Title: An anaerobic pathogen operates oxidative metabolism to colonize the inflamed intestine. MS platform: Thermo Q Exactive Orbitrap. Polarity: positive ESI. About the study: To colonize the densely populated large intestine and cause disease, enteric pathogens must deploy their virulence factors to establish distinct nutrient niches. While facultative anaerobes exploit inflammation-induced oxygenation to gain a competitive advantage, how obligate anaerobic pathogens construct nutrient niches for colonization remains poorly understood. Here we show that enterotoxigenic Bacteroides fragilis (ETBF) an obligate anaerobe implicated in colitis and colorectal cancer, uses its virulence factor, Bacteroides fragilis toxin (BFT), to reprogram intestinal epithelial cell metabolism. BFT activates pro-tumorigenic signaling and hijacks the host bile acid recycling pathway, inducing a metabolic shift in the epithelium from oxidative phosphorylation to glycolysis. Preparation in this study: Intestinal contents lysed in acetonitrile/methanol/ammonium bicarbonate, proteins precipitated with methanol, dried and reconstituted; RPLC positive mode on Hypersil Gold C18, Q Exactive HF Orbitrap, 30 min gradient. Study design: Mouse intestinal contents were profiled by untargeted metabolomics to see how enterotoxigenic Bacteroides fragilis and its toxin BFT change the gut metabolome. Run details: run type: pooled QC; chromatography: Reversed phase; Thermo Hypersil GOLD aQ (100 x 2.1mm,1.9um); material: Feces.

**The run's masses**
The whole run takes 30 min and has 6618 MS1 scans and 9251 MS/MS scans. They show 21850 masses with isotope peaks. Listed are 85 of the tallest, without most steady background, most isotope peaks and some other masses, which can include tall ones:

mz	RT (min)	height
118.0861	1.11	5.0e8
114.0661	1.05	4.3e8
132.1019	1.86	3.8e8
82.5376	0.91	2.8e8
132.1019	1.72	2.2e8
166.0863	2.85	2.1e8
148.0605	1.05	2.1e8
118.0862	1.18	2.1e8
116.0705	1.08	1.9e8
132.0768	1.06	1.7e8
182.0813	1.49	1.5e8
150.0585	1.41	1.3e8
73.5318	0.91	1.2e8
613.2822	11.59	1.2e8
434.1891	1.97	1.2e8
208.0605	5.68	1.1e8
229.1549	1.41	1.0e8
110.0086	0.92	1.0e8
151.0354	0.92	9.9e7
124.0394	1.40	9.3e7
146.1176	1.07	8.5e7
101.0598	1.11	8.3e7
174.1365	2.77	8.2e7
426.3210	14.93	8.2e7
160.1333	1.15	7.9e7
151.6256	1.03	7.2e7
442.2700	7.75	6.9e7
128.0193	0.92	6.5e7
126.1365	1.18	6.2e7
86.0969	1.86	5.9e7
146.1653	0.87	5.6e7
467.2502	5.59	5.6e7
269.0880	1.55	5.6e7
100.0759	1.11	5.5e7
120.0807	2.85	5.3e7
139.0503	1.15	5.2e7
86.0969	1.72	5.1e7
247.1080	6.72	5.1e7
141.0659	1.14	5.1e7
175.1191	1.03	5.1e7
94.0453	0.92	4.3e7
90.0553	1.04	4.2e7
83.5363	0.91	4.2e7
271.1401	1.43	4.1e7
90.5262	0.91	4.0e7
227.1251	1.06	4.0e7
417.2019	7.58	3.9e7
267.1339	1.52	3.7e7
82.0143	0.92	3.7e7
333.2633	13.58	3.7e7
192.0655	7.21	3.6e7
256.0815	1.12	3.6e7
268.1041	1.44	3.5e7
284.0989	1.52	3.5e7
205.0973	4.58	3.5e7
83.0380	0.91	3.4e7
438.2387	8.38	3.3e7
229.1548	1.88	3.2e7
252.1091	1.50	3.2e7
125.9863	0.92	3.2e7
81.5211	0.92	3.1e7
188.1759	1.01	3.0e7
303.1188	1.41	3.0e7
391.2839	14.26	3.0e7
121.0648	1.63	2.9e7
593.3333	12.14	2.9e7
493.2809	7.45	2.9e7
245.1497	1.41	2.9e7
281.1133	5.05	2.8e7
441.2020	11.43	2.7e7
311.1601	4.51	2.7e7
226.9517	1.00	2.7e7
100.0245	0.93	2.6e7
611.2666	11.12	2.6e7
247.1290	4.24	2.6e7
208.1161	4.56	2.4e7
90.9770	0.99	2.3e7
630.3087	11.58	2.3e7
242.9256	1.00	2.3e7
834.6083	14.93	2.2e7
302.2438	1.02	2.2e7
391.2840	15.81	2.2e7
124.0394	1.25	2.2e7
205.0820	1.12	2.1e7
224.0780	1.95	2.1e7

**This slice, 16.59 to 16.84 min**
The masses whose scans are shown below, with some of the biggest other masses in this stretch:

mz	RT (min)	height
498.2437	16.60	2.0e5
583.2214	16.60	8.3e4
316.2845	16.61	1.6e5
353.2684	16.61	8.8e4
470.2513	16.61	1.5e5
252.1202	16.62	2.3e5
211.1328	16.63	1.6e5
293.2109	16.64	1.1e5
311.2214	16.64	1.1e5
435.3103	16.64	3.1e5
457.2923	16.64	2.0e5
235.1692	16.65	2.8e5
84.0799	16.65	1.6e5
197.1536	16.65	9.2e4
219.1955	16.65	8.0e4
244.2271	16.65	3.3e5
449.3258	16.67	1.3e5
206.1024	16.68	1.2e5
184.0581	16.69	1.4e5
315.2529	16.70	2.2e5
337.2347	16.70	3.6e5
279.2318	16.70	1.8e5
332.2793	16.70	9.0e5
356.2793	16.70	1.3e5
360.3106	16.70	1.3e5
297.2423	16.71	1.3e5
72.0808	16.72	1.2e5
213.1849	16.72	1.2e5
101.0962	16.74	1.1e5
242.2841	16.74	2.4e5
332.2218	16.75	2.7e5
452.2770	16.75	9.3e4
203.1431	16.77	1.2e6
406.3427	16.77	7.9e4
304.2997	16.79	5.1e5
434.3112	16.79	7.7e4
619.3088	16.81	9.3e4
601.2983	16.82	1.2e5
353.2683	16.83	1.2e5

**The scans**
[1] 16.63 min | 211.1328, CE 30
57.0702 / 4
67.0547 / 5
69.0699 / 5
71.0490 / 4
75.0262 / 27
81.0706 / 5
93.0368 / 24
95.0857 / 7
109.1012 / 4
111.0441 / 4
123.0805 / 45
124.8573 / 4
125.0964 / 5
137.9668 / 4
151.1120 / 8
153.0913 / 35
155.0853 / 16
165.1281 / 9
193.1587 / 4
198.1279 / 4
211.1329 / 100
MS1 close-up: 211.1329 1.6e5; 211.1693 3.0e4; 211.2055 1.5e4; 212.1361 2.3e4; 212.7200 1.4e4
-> The ion is C12H19O3+.
Annotated peaks: 211.1329 precursor; 165.1281 C11H17O+ (loss of CH2O2); 153.0913 C9H13O2+ (loss of C3H6O); 151.1120 C10H15O+ (loss of C2H4O2); 125.0964 C8H13O+ (loss of C4H6O2); 123.0805 C8H11O+ (loss of C4H8O2); 111.0441 C6H7O2+; 109.1012 C8H13+; 95.0857 C7H11+; 81.0706 C6H9+; 71.0490 C4H7O+; 69.0699 C5H9+; 67.0547 C5H7+; 57.0702 C4H9+

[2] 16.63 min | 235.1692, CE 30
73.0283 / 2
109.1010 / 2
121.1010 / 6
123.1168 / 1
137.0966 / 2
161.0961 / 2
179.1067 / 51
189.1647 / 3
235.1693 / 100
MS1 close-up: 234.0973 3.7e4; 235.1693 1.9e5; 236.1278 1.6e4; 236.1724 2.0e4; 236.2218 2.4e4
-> The ion is C15H23O2+.
Annotated peaks: 235.1693 precursor; 189.1647 C14H21+ (loss of CH2O2); 179.1067 C11H15O2+ (loss of C4H8); 137.0966 C9H13O+ (loss of C6H10O); 121.1010 C9H13+; 109.1010 C8H13+

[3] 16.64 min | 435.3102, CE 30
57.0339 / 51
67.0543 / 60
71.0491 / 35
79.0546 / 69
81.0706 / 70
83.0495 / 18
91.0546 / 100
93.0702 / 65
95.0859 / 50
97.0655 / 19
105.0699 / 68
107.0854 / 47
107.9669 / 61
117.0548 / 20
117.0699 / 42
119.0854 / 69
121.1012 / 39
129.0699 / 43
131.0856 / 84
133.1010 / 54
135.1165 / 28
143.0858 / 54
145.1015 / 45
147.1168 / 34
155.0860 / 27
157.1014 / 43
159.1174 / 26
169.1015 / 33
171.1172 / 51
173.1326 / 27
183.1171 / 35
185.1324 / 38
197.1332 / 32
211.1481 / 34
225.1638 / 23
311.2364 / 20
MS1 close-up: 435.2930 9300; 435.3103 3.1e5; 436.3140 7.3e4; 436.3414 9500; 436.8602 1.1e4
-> C26H43O5+; most likely C26H42O5 as [M+H]+. No structure assigned.
Annotated peaks: 225.1638 C17H21+; 211.1481 C16H19+; 197.1332 C15H17+; 185.1324 C14H17+; 183.1171 C14H15+; 173.1326 C13H17+; 171.1172 C13H15+; 169.1015 C13H13+; 159.1174 C12H15+; 157.1014 C12H13+; 155.0860 C12H11+; 147.1168 C11H15+; 145.1015 C11H13+; 143.0858 C11H11+; 135.1165 C10H15+; 133.1010 C10H13+; 131.0856 C10H11+; 129.0699 C10H9+; 121.1012 C9H13+; 119.0854 C9H11+; 117.0699 C9H9+; 117.0548 C5H9O3+; 107.0854 C8H11+; 105.0699 C8H9+; 97.0655 C6H9O+; 95.0859 C7H11+; 93.0702 C7H9+; 91.0546 C7H7+; 83.0495 C5H7O+; 81.0706 C6H9+; 79.0546 C6H7+; 71.0491 C4H7O+; 67.0543 C5H7+; 57.0339 C3H5O+

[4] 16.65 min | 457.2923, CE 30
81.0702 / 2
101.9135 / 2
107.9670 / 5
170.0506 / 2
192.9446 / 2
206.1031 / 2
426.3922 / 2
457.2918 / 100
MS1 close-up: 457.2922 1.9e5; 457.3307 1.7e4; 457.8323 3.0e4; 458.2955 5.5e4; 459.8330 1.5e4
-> Comes out with scan 3, and the two masses fit one molecule, C26H42O5, as [M+H]+ there and [M+Na]+ here. The ion is then C26H42NaO5+.

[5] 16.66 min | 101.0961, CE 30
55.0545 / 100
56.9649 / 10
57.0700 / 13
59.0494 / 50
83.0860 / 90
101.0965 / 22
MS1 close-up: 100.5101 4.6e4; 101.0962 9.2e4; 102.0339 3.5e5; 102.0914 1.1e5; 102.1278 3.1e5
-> C6H13O+; most likely C6H12O as [M+H]+. No structure assigned.
Annotated peaks: 101.0965 precursor; 83.0860 C6H11+ (loss of H2O); 59.0494 C3H7O+ (loss of C3H6); 57.0700 C4H9+ (loss of C2H4O); 55.0545 C4H7+ (loss of C2H6O)

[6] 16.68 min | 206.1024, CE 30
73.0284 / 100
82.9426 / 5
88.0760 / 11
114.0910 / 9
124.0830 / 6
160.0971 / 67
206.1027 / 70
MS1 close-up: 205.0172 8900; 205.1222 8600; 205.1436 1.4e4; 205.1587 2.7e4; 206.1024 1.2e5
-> The ion is C8H16NO5+. Class: Carboxylic acids and derivatives.
Annotated peaks: 206.1027 precursor; 160.0971 C7H14NO3+ (loss of CH2O2); 114.0910 C6H12NO+ (loss of C2H4O4); 88.0760 C4H10NO+; 73.0284 C3H5O2+

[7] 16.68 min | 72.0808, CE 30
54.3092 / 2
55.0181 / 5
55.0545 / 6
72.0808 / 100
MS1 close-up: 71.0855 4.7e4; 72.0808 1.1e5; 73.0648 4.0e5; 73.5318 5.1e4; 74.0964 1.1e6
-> The ion is C4H10N+. A better scan would help confirm this.

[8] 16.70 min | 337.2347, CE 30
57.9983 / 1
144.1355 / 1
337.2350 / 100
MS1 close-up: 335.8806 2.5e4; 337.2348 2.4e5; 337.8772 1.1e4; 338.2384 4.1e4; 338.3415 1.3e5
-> The ion is C18H34NaO4+. Another ion of the same compound would help confirm this.

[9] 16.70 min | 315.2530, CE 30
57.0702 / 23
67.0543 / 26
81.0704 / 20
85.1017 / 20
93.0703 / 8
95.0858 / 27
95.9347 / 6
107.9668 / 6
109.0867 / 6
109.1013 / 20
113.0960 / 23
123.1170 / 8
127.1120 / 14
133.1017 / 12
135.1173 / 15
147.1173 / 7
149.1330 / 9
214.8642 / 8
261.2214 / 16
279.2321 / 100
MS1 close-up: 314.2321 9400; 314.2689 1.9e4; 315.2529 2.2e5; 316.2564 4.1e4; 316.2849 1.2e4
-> Elutes with scan 8, and together they fit one molecule, C18H34O4, as [M+Na]+ there and [M+H]+ here. A weak lead: FA 18:1;O2, C18H34O4, [M+H]+.
Annotated peaks: 279.2321 C18H31O2+ (loss of 2 H2O); 261.2214 C18H29O+ (loss of 3 H2O); 149.1330 C11H17+; 147.1173 C11H15+; 135.1173 C10H15+; 133.1017 C10H13+; 127.1120 C8H15O+; 123.1170 C9H15+; 113.0960 C7H13O+; 109.1013 C8H13+; 95.0858 C7H11+; 93.0703 C7H9+; 85.1017 C6H13+; 81.0704 C6H9+; 67.0543 C5H7+; 57.0702 C4H9+

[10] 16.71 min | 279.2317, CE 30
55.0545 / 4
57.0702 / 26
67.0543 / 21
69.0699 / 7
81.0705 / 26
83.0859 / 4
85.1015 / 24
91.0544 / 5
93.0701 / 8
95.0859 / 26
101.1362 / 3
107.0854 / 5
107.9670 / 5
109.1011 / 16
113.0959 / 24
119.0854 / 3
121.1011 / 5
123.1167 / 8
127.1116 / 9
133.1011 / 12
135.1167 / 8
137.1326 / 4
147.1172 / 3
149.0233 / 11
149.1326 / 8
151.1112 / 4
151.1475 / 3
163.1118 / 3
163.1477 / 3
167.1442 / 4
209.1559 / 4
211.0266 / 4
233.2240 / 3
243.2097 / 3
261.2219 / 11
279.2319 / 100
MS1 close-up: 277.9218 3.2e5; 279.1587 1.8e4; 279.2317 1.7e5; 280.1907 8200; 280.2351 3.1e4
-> Comes out with scan 9, and the two masses fit one molecule, C18H34O4, as [M+H]+ there and [M+H-2H2O]+ here. So this ion is probably C18H31O2+.
Annotated peaks: 279.2319 precursor; 261.2219 C18H29O+ (loss of H2O); 163.1477 C12H19+; 163.1118 C11H15O+; 151.1475 C11H19+; 151.1112 C10H15O+; 149.1326 C11H17+; 147.1172 C11H15+; 137.1326 C10H17+; 135.1167 C10H15+; 133.1011 C10H13+; 127.1116 C8H15O+; 123.1167 C9H15+; 121.1011 C9H13+; 119.0854 C9H11+; 113.0959 C7H13O+; 109.1011 C8H13+; 107.0854 C8H11+; 95.0859 C7H11+; 93.0701 C7H9+; 91.0544 C7H7+; 85.1015 C6H13+; 83.0859 C6H11+; 81.0705 C6H9+; 69.0699 C5H9+; 67.0543 C5H7+; 57.0702 C4H9+; 55.0545 C4H7+

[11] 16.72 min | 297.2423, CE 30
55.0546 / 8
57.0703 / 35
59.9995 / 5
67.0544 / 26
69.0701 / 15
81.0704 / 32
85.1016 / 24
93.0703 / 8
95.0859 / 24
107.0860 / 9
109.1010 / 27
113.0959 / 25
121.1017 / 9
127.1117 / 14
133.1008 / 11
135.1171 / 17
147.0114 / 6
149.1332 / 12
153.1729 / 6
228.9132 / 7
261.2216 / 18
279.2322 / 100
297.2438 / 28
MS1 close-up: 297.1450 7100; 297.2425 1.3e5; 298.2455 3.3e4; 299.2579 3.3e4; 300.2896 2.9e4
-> Comes out with scan 9, and together they fit one molecule, C18H34O4, as [M+H]+ there and [M+H-H2O]+ here. The ion is then C18H33O3+.
Annotated peaks: 297.2438 precursor; 279.2322 C18H31O2+ (loss of H2O); 261.2216 C18H29O+ (loss of 2 H2O); 149.1332 C11H17+; 135.1171 C10H15+; 133.1008 C10H13+; 127.1117 C8H15O+; 121.1017 C9H13+; 113.0959 C7H13O+; 109.1010 C8H13+; 107.0860 C8H11+; 95.0859 C7H11+; 93.0703 C7H9+; 85.1016 C6H13+; 81.0704 C6H9+; 69.0701 C5H9+; 67.0544 C5H7+; 57.0703 C4H9+; 55.0546 C4H7+

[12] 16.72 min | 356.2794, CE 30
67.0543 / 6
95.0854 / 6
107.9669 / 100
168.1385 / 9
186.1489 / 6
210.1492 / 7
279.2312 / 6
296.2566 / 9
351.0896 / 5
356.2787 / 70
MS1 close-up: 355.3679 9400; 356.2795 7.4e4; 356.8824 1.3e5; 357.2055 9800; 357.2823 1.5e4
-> The ion is C20H38NO4+. Another ion of the same compound would help confirm this. Some main peaks are unassigned, so the spectrum may be mixed. The spectrum may be mixed.

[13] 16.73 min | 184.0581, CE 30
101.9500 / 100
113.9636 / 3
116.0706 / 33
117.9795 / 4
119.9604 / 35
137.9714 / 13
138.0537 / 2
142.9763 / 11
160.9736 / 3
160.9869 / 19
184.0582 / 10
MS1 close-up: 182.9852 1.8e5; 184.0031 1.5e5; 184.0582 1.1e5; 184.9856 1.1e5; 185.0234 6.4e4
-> Likely inorganic or metal-containing ion. The spectrum may be mixed.

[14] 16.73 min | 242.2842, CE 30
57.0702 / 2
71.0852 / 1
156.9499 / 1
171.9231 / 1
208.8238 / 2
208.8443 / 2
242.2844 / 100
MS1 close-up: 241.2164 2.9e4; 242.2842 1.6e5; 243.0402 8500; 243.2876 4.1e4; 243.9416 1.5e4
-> The ion is C16H36N+.

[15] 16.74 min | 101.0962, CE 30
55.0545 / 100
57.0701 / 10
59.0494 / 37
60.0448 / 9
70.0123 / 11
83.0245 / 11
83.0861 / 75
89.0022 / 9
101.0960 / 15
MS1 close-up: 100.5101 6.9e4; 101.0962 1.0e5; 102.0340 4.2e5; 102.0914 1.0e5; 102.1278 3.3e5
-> C6H13O+; most likely C6H12O as [M+H]+. No structure assigned.
Annotated peaks: 101.0960 precursor; 83.0861 C6H11+ (loss of H2O); 59.0494 C3H7O+ (loss of C3H6); 57.0701 C4H9+ (loss of C2H4O); 55.0545 C4H7+ (loss of C2H6O)

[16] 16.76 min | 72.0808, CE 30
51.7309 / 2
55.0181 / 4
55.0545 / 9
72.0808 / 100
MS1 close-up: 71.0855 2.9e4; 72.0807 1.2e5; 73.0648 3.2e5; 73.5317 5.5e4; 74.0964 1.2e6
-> The ion is C4H10N+.
Annotated peaks: 72.0808 precursor; 55.0545 C4H7+ (loss of NH3)

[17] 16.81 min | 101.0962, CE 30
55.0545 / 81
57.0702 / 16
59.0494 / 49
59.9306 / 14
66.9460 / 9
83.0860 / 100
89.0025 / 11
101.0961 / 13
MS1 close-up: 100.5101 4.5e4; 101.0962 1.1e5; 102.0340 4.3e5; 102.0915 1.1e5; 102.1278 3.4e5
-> C6H13O+; most likely C6H12O as [M+H]+. No structure assigned.
Annotated peaks: 101.0961 precursor; 83.0860 C6H11+ (loss of H2O); 59.0494 C3H7O+ (loss of C3H6); 57.0702 C4H9+ (loss of C2H4O); 55.0545 C4H7+ (loss of C2H6O)

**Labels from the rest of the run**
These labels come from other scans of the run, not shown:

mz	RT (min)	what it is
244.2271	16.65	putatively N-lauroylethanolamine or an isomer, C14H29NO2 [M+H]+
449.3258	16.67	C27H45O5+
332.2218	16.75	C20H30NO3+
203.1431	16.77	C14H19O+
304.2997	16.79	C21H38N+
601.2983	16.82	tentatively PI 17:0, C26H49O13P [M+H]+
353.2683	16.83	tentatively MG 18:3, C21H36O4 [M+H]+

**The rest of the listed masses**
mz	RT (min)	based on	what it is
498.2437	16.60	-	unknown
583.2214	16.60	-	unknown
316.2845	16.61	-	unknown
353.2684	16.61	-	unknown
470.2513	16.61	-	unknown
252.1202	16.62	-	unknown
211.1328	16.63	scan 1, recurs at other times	C12H19O3+ (perhaps background, or a peak's tail)
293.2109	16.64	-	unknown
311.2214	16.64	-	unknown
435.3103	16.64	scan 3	probably C26H42O5 [M+H]+
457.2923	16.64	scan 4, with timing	probably [M+Na]+ of the molecule that gives 435.3103 (C26H42O5)
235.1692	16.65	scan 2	C15H23O2+
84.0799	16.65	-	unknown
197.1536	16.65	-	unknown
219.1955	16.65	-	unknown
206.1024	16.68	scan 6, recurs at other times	C8H16NO5+ (perhaps background, or a peak's tail)
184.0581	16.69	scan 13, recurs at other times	probably an inorganic or metal-containing ion (perhaps background, or a peak's tail)
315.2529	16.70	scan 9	tentatively FA 18:1;O2, C18H34O4 [M+H]+
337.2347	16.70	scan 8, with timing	probably [M+Na]+ of the molecule that gives 315.2529 (tentatively FA 18:1;O2)
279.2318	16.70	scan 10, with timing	probably [M+H-2H2O]+ of the molecule that gives 315.2529 (tentatively FA 18:1;O2)
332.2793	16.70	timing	probably [M+NH4]+ of the molecule that gives 315.2529 (tentatively FA 18:1;O2)
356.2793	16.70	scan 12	probably C20H38NO4+ (the spectrum may be mixed)
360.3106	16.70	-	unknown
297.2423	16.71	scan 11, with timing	probably [M+H-H2O]+ of the molecule that gives 315.2529 (tentatively FA 18:1;O2)
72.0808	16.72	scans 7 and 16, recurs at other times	probably C4H10N+ (perhaps background, or a peak's tail)
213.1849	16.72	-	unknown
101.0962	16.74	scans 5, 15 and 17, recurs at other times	probably C6H12O [M+H]+ (perhaps background, or a peak's tail)
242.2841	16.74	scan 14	probably C16H36N+
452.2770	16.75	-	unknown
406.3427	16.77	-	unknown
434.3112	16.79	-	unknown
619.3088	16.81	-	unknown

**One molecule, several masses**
- At 16.64 min, 2 masses probably come from one molecule, C26H42O5: 435.3103 [M+H]+ and 457.2923 [M+Na]+.
- At 16.70 min, 5 masses probably come from one molecule, tentatively FA 18:1;O2 (C18H34O4): 315.2529 [M+H]+, 337.2347 [M+Na]+, 332.2793 [M+NH4]+, 297.2423 [M+H-H2O]+ and 279.2318 [M+H-2H2O]+.